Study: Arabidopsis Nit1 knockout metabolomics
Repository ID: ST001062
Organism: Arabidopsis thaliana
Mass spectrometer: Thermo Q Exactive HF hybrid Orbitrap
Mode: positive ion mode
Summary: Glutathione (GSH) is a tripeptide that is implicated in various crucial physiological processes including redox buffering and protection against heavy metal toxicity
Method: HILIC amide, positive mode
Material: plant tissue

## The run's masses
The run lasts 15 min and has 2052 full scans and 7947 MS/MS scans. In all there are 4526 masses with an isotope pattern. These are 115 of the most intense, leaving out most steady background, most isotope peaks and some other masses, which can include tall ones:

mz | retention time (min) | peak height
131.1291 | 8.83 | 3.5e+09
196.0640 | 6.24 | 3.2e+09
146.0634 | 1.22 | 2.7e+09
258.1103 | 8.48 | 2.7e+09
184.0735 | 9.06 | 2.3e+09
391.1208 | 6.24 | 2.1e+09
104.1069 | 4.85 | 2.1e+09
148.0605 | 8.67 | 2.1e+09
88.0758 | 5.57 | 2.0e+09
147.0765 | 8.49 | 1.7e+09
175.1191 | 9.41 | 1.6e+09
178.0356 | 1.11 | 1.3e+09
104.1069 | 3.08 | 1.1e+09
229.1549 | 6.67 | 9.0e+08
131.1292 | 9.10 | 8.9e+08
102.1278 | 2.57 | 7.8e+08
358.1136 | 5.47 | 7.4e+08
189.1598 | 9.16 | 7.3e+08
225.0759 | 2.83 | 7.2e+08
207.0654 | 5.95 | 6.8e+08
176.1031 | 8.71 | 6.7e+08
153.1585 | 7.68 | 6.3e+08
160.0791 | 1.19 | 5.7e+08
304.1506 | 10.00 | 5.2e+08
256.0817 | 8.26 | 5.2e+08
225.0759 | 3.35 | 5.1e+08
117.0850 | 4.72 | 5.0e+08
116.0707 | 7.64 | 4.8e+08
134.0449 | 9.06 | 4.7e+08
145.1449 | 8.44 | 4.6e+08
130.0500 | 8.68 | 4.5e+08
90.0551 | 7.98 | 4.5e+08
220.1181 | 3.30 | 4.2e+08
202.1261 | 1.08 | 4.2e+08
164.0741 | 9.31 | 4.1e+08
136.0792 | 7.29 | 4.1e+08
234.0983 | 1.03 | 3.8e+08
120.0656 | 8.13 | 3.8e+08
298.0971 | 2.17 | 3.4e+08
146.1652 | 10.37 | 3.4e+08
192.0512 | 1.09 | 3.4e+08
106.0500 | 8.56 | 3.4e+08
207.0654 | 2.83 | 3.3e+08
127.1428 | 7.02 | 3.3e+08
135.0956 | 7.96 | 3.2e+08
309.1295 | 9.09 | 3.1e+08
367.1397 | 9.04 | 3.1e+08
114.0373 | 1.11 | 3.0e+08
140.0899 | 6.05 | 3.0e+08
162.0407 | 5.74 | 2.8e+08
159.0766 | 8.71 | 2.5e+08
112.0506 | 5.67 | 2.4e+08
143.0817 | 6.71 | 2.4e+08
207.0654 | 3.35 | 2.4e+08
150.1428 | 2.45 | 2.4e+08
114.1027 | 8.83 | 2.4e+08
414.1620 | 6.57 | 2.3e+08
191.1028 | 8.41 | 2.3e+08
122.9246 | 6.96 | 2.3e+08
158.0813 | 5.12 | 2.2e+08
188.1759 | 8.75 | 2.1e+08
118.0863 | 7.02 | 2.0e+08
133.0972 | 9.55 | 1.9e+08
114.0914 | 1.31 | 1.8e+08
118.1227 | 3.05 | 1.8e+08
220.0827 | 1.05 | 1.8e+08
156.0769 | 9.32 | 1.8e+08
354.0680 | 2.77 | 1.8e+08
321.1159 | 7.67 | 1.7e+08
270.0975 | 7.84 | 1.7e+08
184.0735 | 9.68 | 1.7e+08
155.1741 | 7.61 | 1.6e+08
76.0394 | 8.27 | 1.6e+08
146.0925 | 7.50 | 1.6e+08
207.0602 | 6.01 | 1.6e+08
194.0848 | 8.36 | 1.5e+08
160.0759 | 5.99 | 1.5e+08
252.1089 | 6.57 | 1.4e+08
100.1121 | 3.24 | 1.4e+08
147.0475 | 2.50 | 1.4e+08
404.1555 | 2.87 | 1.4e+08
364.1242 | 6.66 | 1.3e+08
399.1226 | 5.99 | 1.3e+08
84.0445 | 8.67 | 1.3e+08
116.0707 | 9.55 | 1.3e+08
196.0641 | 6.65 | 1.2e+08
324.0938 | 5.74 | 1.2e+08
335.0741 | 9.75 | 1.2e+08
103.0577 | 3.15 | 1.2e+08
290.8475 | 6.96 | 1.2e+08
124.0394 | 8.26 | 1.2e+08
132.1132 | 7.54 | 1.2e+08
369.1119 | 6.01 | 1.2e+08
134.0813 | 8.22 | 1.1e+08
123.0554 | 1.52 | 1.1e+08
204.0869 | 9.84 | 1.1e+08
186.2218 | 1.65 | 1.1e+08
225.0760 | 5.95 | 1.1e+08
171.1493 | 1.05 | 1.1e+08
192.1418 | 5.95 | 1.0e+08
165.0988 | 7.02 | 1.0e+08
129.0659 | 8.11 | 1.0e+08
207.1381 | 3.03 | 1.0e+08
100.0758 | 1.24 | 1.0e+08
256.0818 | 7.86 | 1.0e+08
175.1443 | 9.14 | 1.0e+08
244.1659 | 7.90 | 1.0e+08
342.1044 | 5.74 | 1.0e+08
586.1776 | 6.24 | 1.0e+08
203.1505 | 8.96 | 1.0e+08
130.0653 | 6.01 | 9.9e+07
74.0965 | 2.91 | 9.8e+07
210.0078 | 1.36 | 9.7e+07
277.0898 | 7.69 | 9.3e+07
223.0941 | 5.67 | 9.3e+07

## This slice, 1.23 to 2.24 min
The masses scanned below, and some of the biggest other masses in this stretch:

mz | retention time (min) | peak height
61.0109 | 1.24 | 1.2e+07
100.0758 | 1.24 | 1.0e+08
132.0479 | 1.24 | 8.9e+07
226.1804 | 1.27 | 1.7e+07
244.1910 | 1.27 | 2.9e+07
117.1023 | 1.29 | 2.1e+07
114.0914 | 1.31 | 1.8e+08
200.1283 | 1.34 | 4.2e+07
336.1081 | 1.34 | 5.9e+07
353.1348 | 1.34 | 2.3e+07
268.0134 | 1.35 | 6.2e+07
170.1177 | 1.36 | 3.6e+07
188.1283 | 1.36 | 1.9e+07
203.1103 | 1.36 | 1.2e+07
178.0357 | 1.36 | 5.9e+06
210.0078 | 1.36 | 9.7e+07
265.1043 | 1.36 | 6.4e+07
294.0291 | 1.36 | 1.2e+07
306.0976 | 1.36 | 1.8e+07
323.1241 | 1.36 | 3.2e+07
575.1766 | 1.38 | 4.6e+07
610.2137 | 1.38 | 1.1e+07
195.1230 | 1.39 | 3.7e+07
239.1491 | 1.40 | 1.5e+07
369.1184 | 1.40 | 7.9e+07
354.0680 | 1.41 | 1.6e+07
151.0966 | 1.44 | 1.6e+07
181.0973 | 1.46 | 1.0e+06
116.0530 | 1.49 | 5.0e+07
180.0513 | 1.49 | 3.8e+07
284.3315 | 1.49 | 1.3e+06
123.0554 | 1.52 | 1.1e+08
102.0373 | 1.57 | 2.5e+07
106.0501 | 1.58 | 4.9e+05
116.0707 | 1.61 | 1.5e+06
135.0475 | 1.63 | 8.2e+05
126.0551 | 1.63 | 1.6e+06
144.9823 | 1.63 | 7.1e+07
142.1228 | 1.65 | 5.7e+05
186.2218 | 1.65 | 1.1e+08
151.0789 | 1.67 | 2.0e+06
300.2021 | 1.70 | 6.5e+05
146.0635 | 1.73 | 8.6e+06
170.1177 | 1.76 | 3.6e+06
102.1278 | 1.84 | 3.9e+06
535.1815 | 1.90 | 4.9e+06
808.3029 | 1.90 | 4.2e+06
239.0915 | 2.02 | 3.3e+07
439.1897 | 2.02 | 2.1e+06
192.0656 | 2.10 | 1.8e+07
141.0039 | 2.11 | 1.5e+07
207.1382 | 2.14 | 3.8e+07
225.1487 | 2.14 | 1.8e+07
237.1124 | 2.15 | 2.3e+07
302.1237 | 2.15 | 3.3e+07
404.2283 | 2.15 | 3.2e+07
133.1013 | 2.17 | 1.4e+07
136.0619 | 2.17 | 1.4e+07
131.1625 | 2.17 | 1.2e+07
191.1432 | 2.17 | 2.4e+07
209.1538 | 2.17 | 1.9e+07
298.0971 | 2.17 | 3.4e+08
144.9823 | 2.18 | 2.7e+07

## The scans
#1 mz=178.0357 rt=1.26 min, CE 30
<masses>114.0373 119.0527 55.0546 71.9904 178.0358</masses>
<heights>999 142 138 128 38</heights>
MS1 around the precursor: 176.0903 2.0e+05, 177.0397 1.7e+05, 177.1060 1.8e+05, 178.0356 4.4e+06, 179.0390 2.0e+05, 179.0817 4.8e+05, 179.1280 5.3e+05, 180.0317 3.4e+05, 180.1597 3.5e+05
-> Level 2: sulforaphane | C6H11NOS2 | [M+H]+ | CS(=O)CCCCN=C=S.
Fragment ions:
  178.0358: precursor
  119.0527: C5H11OS+ from *CCCCS(C)=O
  114.0373: C5H8NS+ from *CCCCN=C=S
  71.9904: C2H2NS+
  55.0546: C4H7+

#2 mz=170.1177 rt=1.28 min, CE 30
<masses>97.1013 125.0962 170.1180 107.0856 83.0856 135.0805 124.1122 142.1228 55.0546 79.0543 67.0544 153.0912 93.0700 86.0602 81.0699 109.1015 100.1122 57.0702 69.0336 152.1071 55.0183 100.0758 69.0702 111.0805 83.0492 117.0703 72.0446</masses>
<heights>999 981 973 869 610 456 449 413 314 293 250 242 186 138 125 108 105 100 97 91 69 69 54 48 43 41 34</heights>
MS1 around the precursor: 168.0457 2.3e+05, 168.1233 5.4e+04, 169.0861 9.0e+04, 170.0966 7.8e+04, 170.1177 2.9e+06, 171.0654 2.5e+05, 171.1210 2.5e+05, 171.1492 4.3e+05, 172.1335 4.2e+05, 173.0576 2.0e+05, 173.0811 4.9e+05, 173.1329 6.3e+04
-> Ion formula C9H16NO2+; adduct and structure open. Confidence 1.00.
Fragment ions:
  170.1180: precursor
  153.0912: C9H13O2+
  152.1071: C9H14NO+
  142.1228: C8H16NO+
  135.0805: C9H11O+
  125.0962: C8H13O+
  124.1122: C8H14N+
  117.0703: C9H9+
  111.0805: C7H11O+
  109.1015: C8H13+
  107.0856: C8H11+
  100.1122: C6H14N+
  100.0758: C5H10NO+
  97.1013: C7H13+
  93.0700: C7H9+
  86.0602: C4H8NO+
  83.0856: C6H11+
  83.0492: C5H7O+
  81.0699: C6H9+
  79.0543: C6H7+
  69.0702: C5H9+
  69.0336: C4H5O+
  67.0544: C5H7+
  57.0702: C4H9+
  55.0546: C4H7+
  55.0183: C3H3O+

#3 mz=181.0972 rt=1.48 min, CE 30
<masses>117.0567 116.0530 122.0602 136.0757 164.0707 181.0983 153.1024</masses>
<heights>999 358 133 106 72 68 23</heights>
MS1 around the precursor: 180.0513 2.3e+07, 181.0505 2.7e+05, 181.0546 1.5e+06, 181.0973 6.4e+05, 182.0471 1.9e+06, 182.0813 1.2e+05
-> Tentative composition C9H13N2O2+. This spectrum alone may not be enough to confirm it. Confidence 0.83. The spectrum may be mixed.
Fragment ions:
  181.0983: precursor
  164.0707: C9H10NO2+
  136.0757: C8H10NO+
  122.0602: C7H8NO+
  117.0567: C8H7N+•

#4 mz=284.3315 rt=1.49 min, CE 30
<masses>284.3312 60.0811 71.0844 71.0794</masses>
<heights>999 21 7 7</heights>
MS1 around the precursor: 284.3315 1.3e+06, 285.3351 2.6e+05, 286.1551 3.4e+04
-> Ion formula C19H42N+; adduct and structure open. This scan alone may not settle the call. Confidence 0.98.
Fragment ions:
  284.3312: precursor
  60.0811: C3H10N+

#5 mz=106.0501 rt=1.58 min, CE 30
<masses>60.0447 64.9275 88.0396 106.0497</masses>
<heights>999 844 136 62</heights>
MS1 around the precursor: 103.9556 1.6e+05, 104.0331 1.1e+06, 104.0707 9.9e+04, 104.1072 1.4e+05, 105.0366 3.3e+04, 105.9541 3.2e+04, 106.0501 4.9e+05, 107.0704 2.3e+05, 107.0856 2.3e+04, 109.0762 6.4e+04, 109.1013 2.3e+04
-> Likely formula C3H7NO3 ([M+H]+, ion C3H8NO3+). Confidence 0.97. Likely class: Carboxylic acids and derivatives.
Structure candidates for C3H7NO3 [M+H]+, most likely first:
  SERINE, NC(CO)C(=O)O 41%
  none of these 59%
Fragment ions:
  106.0497: precursor
  88.0396: C3H6NO2+
  60.0447: C2H6NO+

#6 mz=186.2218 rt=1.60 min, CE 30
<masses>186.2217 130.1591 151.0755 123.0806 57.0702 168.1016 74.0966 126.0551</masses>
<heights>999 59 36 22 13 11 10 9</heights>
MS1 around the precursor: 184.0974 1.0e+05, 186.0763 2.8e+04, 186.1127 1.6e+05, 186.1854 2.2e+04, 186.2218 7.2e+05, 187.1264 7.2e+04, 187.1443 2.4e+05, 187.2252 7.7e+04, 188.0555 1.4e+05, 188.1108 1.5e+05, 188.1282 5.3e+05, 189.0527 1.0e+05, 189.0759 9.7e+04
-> Ion formula C12H28N+; adduct and structure open. Confidence 0.99. Likely class: Organonitrogen compounds.
Fragment ions:
  186.2217: precursor
  130.1591: C8H20N+
  74.0966: C4H12N+
  57.0702: C4H9+

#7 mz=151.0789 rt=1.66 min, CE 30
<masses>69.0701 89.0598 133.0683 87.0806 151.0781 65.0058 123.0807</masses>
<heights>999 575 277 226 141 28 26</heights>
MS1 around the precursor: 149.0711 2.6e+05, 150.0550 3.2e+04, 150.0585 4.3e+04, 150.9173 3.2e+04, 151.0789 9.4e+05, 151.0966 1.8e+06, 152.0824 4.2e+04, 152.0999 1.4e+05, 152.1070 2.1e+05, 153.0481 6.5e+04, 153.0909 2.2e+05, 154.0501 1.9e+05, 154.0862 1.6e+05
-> Likely formula C6H14O2S ([M+H]+, ion C6H15O2S+). Confidence 0.99.
Structure candidates for C6H14O2S [M+H]+, most likely first:
  5-methylsulfinylpentan-1-ol, CS(=O)CCCCCO 19%
  2-methyl-4-methylsulfinylbutan-2-ol, CS(=O)CCC(C)(C)O 7%
  CC(O)CCC[S+](C)[O-] (in silico) 3%
  CCCC(O)C[S+](C)[O-] (in silico) 3%
  none of these 68%
Fragment ions:
  151.0781: precursor
  133.0683: C6H13OS+
  89.0598: C4H9O2+
  87.0806: C5H11O+
  69.0701: C5H9+

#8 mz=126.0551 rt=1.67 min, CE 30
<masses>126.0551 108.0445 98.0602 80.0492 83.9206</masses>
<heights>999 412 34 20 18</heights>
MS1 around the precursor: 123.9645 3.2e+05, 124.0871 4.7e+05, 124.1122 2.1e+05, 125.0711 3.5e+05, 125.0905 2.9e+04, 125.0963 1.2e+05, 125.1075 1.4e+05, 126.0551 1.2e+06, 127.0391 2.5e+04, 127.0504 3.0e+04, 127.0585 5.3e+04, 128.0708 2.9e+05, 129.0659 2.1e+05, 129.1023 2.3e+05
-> Likely formula C6H7NO2 ([M+H]+, ion C6H8NO2+). Confidence 0.94.
Structure candidates for C6H7NO2 [M+H]+, most likely first:
  4-Aminocatechol, Nc1ccc(O)c(O)c1 18%
  3-aminobenzene-1,2-diol, Nc1cccc(O)c1O 3%
  none of these 79%
Fragment ions:
  126.0551: precursor
  108.0445: C6H6NO+
  98.0602: C5H8NO+
  80.0492: C5H6N+

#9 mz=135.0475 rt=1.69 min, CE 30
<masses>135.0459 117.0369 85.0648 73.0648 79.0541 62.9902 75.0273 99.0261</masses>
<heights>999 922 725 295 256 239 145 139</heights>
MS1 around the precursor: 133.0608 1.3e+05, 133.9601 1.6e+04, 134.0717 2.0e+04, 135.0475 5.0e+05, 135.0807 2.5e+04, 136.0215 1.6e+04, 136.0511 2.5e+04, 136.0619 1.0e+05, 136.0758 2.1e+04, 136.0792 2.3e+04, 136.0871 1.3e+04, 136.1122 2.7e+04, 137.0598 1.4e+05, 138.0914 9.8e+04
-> Tentative composition C5H11O2S+. Confidence 0.73.
Fragment ions:
  135.0459: precursor
  117.0369: C5H9OS+
  99.0261: C5H7S+
  85.0648: C5H9O+
  75.0273: C3H7S+
  73.0648: C4H9O+
  62.9902: CH3OS+

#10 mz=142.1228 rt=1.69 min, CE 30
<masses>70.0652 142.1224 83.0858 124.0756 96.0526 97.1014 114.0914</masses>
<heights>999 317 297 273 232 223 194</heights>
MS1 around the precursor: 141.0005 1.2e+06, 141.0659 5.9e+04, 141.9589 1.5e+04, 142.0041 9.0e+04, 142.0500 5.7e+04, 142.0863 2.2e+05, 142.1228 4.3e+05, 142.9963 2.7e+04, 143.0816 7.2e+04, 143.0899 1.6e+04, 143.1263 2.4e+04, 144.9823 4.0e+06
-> Ion formula C8H16NO+; adduct and structure open. Confidence 0.96.
Fragment ions:
  142.1224: precursor
  114.0914: C6H12NO+
  97.1014: C7H13+
  83.0858: C6H11+
  70.0652: C4H8N+

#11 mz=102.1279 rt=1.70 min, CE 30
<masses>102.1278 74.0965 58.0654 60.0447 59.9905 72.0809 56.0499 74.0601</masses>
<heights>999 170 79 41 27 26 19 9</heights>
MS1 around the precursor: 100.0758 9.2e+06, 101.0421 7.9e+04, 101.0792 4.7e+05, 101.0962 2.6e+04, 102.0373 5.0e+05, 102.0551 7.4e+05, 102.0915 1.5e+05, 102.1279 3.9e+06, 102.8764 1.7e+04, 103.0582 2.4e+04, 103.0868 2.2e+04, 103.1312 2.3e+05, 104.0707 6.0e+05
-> Likely formula C6H15N ([M+H]+, ion C6H16N+). Confidence 0.90. Likely class: Organonitrogen compounds.
Structure candidates for C6H15N [M+H]+, most likely first:
  Triethylamine, CCN(CC)CC 44%
  none of these 56%
Fragment ions:
  102.1278: precursor
  74.0965: C4H12N+
  72.0809: C4H10N+
  58.0654: C3H8N+

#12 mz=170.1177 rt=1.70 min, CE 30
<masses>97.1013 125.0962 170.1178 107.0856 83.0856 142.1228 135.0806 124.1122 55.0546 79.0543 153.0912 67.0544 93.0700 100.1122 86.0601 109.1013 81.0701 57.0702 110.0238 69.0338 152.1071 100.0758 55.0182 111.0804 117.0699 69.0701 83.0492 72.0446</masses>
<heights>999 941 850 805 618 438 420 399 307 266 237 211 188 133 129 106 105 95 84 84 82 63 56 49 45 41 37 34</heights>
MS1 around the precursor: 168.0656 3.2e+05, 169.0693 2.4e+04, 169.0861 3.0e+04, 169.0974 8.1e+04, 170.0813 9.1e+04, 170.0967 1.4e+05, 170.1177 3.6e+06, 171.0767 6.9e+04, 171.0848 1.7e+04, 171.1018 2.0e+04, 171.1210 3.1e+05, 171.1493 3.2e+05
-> Ion formula C9H16NO2+; adduct and structure open. Confidence 1.00.
Fragment ions:
  170.1178: precursor
  153.0912: C9H13O2+
  152.1071: C9H14NO+
  142.1228: C8H16NO+
  135.0806: C9H11O+
  125.0962: C8H13O+
  124.1122: C8H14N+
  117.0699: C9H9+
  111.0804: C7H11O+
  109.1013: C8H13+
  107.0856: C8H11+
  100.1122: C6H14N+
  100.0758: C5H10NO+
  97.1013: C7H13+
  93.0700: C7H9+
  86.0601: C4H8NO+
  83.0856: C6H11+
  81.0701: C6H9+
  79.0543: C6H7+
  69.0701: C5H9+
  69.0338: C4H5O+
  67.0544: C5H7+
  57.0702: C4H9+
  55.0546: C4H7+
  55.0182: C3H3O+

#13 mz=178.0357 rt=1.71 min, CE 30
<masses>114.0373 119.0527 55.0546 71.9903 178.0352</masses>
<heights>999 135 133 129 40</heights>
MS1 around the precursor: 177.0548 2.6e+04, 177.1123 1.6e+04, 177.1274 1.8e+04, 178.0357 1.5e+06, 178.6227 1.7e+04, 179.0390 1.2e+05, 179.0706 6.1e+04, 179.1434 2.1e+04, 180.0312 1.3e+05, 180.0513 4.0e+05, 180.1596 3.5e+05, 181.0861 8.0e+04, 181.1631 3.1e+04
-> Level 2: sulforaphane | C6H11NOS2 | [M+H]+ | CS(=O)CCCCN=C=S. Belongs to Organosulfur compounds / Sulfoxides.
Fragment ions:
  178.0352: precursor
  119.0527: C5H11OS+ from *CCCCS(C)=O
  114.0373: C5H8NS+ from *CCCCN=C=S
  71.9903: C2H2NS+
  55.0546: C4H7+

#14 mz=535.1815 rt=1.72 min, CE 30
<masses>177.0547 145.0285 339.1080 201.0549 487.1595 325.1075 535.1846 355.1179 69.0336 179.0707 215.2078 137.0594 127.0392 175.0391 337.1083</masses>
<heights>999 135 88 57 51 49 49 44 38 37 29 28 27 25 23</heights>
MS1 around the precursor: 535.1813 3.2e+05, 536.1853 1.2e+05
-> Ion formula C26H31O12+; adduct and structure open. Confidence 0.99.
Fragment ions:
  535.1846: precursor
  487.1595: C25H27O10+
  355.1179: C20H19O6+
  339.1080: C16H19O8+
  325.1075: C19H17O5+
  201.0549: C12H9O3+
  177.0547: C10H9O3+
  145.0285: C9H5O2+

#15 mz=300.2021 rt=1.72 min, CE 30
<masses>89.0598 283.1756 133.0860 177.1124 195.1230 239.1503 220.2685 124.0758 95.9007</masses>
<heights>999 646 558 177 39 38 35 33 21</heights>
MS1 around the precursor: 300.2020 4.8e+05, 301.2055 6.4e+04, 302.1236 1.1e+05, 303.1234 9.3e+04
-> [M+NH4]+ of C12H26O7: Hexaethylene glycol, OCCOCCOCCOCCOCCOCCO. Confidence 0.94. Likely class: Organooxygen compounds.
Structure candidates for C12H26O7 [M+NH4]+, most likely first:
  Hexaethylene glycol, OCCOCCOCCOCCOCCOCCO 94%
  none of these 6%
Fragment ions:
  283.1756: C12H27O7+
  133.0860: C6H13O3+ from *CCOCCOCCO
  89.0598: C4H9O2+ from *CCOCCO

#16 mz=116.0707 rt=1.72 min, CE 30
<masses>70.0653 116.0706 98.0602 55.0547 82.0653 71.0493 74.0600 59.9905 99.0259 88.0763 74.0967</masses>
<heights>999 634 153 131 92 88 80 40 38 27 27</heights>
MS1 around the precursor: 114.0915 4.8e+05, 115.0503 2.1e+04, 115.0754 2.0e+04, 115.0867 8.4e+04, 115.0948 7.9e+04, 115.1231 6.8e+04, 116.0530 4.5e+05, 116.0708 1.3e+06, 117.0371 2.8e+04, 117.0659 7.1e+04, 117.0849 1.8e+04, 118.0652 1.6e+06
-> Likely formula C5H9NO2 ([M+H]+, ion C5H10NO2+). Confidence 0.90.
Fragment ions:
  116.0706: precursor
  98.0602: C5H8NO+
  74.0600: C3H8NO+
  71.0493: C4H7O+
  70.0653: C4H8N+
  55.0547: C4H7+

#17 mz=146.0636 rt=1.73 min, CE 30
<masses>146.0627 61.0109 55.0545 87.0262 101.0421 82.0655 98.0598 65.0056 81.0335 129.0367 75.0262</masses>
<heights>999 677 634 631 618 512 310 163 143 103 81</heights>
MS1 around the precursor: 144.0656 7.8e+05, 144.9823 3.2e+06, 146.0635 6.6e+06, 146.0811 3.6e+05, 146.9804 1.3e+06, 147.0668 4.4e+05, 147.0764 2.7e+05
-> Ion formula C6H12NOS+; adduct and structure open. Confidence 1.00. Likely class: Sulfoxides.
Fragment ions:
  146.0627: precursor
  129.0367: C6H9OS+
  101.0421: C5H9S+
  98.0598: C5H8NO+
  87.0262: C4H7S+
  82.0655: C5H8N+
  81.0335: C5H5O+
  75.0262: C3H7S+
  65.0056: CH5OS+
  61.0109: C2H5S+
  55.0545: C4H7+

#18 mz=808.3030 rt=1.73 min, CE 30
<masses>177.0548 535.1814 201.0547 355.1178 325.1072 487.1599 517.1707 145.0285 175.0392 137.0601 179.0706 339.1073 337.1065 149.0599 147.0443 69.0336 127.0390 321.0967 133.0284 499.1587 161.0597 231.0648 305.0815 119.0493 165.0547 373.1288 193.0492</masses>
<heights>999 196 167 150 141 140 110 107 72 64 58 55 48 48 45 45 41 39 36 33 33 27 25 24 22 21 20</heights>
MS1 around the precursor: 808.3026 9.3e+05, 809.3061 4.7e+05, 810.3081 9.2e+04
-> Likely formula C38H46O18 ([M+NH4]+, ion C38H50NO18+). Confidence 0.96.
Fragment ions:
  535.1814: C26H31O12+
  517.1707: C26H29O11+
  487.1599: C25H27O10+
  355.1178: C20H19O6+
  339.1073: C16H19O8+
  337.1065: C20H17O5+
  325.1072: C19H17O5+
  201.0547: C12H9O3+
  179.0706: C10H11O3+
  177.0548: C10H9O3+
  175.0392: C10H7O3+
  149.0599: C9H9O2+
  147.0443: C9H7O2+
  145.0285: C9H5O2+
  137.0601: C8H9O2+
  127.0390: C6H7O3+
  69.0336: C4H5O+

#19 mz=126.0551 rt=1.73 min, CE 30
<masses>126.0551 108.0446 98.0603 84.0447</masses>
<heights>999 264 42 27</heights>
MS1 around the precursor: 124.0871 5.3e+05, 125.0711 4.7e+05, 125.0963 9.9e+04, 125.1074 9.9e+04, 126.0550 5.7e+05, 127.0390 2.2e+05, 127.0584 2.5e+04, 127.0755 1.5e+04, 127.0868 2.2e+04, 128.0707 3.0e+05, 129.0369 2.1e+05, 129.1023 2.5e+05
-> Likely formula C6H7NO2 ([M+H]+, ion C6H8NO2+). Confidence 0.94.
Structure candidates for C6H7NO2 [M+H]+, most likely first:
  4-Aminocatechol, Nc1ccc(O)c(O)c1 18%
  3-aminobenzene-1,2-diol, Nc1cccc(O)c1O 3%
  none of these 79%
Fragment ions:
  126.0551: precursor
  108.0446: C6H6NO+
  98.0603: C5H8NO+
  84.0447: C4H6NO+

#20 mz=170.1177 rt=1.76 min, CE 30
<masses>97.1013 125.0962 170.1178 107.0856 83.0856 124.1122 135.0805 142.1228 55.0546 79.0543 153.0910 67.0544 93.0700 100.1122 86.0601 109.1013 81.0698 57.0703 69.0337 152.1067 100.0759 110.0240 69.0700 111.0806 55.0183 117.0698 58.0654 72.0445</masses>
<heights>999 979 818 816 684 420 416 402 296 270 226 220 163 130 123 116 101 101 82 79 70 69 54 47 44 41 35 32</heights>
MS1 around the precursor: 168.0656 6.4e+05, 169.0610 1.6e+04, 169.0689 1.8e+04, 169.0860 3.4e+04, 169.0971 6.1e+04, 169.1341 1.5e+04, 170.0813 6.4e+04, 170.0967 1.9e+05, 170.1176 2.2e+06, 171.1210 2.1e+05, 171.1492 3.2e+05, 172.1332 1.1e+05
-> Ion formula C9H16NO2+; adduct and structure open. Confidence 1.00.
Fragment ions:
  170.1178: precursor
  153.0910: C9H13O2+
  152.1067: C9H14NO+
  142.1228: C8H16NO+
  135.0805: C9H11O+
  125.0962: C8H13O+
  124.1122: C8H14N+
  117.0698: C9H9+
  111.0806: C7H11O+
  109.1013: C8H13+
  107.0856: C8H11+
  100.1122: C6H14N+
  100.0759: C5H10NO+
  97.1013: C7H13+
  93.0700: C7H9+
  86.0601: C4H8NO+
  83.0856: C6H11+
  81.0698: C6H9+
  79.0543: C6H7+
  69.0700: C5H9+
  69.0337: C4H5O+
  67.0544: C5H7+
  57.0703: C4H9+
  55.0546: C4H7+
  55.0183: C3H3O+

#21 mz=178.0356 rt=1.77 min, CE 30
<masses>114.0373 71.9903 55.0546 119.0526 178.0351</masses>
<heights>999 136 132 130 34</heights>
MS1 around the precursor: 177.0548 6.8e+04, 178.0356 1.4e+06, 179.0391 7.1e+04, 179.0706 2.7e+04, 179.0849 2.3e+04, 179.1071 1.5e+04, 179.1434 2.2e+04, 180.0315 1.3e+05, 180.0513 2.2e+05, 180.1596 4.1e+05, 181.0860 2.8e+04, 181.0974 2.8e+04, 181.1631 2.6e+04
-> [M+H]+ of sulforaphane (C6H11NOS2); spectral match. CS(=O)CCCCN=C=S. (Sulfoxides).
Fragment ions:
  178.0351: precursor
  119.0526: C5H11OS+ from *CCCCS(C)=O
  114.0373: C5H8NS+ from *CCCCN=C=S
  71.9903: C2H2NS+
  55.0546: C4H7+

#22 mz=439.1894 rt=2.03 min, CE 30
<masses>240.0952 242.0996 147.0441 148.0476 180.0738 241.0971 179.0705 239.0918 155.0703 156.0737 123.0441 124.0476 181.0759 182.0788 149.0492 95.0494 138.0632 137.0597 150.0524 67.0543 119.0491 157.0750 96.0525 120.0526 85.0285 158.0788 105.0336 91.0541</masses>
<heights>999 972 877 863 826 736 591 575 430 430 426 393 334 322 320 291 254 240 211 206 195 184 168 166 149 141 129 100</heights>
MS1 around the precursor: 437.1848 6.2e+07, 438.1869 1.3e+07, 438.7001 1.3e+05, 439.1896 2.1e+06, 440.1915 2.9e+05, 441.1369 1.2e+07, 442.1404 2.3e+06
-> By mass alone: 155.0703 C8H11O3+, 137.0597 C8H9O2+, 123.0441 C7H7O2+, 95.0494 C6H7O+, 91.0541 C7H7+, 85.0285 C4H5O2+, 67.0543 C5H7+.

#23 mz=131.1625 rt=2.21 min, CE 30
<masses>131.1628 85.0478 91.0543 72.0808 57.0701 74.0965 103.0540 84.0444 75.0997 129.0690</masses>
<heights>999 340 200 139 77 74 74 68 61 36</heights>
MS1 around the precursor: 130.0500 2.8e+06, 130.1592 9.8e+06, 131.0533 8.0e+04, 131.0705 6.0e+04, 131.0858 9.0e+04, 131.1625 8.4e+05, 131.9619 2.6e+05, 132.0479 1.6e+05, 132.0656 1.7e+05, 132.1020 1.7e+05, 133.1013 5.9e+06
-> Ion formula C8H20N+; adduct and structure open. What was isolated is the M+1 isotope of that ion.

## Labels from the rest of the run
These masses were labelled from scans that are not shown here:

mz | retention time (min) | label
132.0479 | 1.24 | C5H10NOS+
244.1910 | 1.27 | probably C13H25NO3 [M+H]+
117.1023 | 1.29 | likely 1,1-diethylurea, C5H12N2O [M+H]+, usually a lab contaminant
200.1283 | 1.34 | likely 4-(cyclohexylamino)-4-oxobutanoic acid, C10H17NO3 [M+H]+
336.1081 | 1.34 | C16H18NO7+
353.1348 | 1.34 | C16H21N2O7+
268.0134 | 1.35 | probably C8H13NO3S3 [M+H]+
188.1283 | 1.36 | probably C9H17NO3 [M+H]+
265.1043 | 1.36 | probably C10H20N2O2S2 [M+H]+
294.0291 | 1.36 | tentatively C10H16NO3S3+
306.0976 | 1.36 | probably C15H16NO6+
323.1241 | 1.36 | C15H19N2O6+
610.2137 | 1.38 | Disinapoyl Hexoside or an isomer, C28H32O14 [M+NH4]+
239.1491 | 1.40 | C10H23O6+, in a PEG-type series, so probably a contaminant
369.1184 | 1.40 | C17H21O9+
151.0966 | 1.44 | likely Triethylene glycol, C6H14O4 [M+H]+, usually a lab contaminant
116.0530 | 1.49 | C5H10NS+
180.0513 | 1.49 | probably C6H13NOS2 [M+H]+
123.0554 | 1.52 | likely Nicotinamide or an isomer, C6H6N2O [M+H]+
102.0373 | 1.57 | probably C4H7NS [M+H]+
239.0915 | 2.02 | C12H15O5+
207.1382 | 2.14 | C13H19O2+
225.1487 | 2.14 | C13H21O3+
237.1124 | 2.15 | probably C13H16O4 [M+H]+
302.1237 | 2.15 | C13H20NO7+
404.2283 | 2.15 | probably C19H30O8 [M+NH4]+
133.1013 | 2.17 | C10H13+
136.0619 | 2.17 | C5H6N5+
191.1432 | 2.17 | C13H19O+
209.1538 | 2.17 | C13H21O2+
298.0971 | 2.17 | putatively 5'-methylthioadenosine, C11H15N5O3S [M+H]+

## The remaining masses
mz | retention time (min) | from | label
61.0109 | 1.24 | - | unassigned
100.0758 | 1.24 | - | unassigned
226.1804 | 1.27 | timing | probably [M+H-H2O]+ of the molecule that gives 244.1910 (C13H25NO3)
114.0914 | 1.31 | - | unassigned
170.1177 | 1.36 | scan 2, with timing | probably [M+H-H2O]+ of the molecule that gives 188.1283 (C9H17NO3)
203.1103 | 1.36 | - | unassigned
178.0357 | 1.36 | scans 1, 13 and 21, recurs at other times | putatively sulforaphane, C6H11NOS2 [M+H]+ (perhaps background, or a peak's tail)
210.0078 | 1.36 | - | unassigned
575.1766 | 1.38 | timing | probably [M+H-H2O]+ of the molecule that gives 610.2137 (Disinapoyl Hexoside or an isomer)
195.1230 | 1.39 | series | likely a PEG-type polymer or detergent, in a series with steps of C2H4O
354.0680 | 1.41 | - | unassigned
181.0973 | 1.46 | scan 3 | tentatively C9H13N2O2+ (the spectrum may be mixed)
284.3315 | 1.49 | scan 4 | probably C19H42N+
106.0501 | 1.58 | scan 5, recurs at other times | probably C3H7NO3 [M+H]+ (perhaps background, or a peak's tail)
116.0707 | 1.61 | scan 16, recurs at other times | probably C5H9NO2 [M+H]+ (perhaps background, or a peak's tail)
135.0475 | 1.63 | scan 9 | tentatively C5H11O2S+
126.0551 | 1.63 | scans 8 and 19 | probably C6H7NO2 [M+H]+
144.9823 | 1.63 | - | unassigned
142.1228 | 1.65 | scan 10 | C8H16NO+
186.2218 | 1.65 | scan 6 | C12H28N+
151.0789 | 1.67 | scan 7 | probably C6H14O2S [M+H]+
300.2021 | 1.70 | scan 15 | Hexaethylene glycol, C12H26O7 [M+NH4]+, usually a lab contaminant
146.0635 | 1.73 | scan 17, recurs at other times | C6H12NOS+ (perhaps background, or a peak's tail)
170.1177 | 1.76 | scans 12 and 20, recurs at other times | C9H16NO2+ (perhaps background, or a peak's tail)
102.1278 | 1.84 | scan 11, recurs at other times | probably C6H15N [M+H]+ (perhaps background, or a peak's tail)
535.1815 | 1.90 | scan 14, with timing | C26H31O12+, probably an in-source fragment of the molecule that gives 808.3029 (C38H46O18)
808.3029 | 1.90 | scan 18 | probably C38H46O18 [M+NH4]+
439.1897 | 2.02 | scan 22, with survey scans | probably an isotope peak of 436.1817
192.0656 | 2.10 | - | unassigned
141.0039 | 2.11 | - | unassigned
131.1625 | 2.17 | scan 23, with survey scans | probably an isotope peak of 130.1591
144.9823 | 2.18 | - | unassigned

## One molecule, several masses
- At 1.27 min, 2 masses probably come from one molecule, C13H25NO3: 244.1910 [M+H]+ and 226.1804 [M+H-H2O]+.
- At 1.36 min, 2 masses probably come from one molecule, C9H17NO3: 188.1283 [M+H]+ and 170.1177 [M+H-H2O]+.
- At 1.38 min, 2 masses probably come from one molecule, Disinapoyl Hexoside or an isomer (C28H32O14): 610.2137 [M+NH4]+ and 575.1766 [M+H-H2O]+.
- At 1.90 min, 2 masses probably come from one molecule, C38H46O18: 808.3029 [M+NH4]+ and 535.1815 fragment.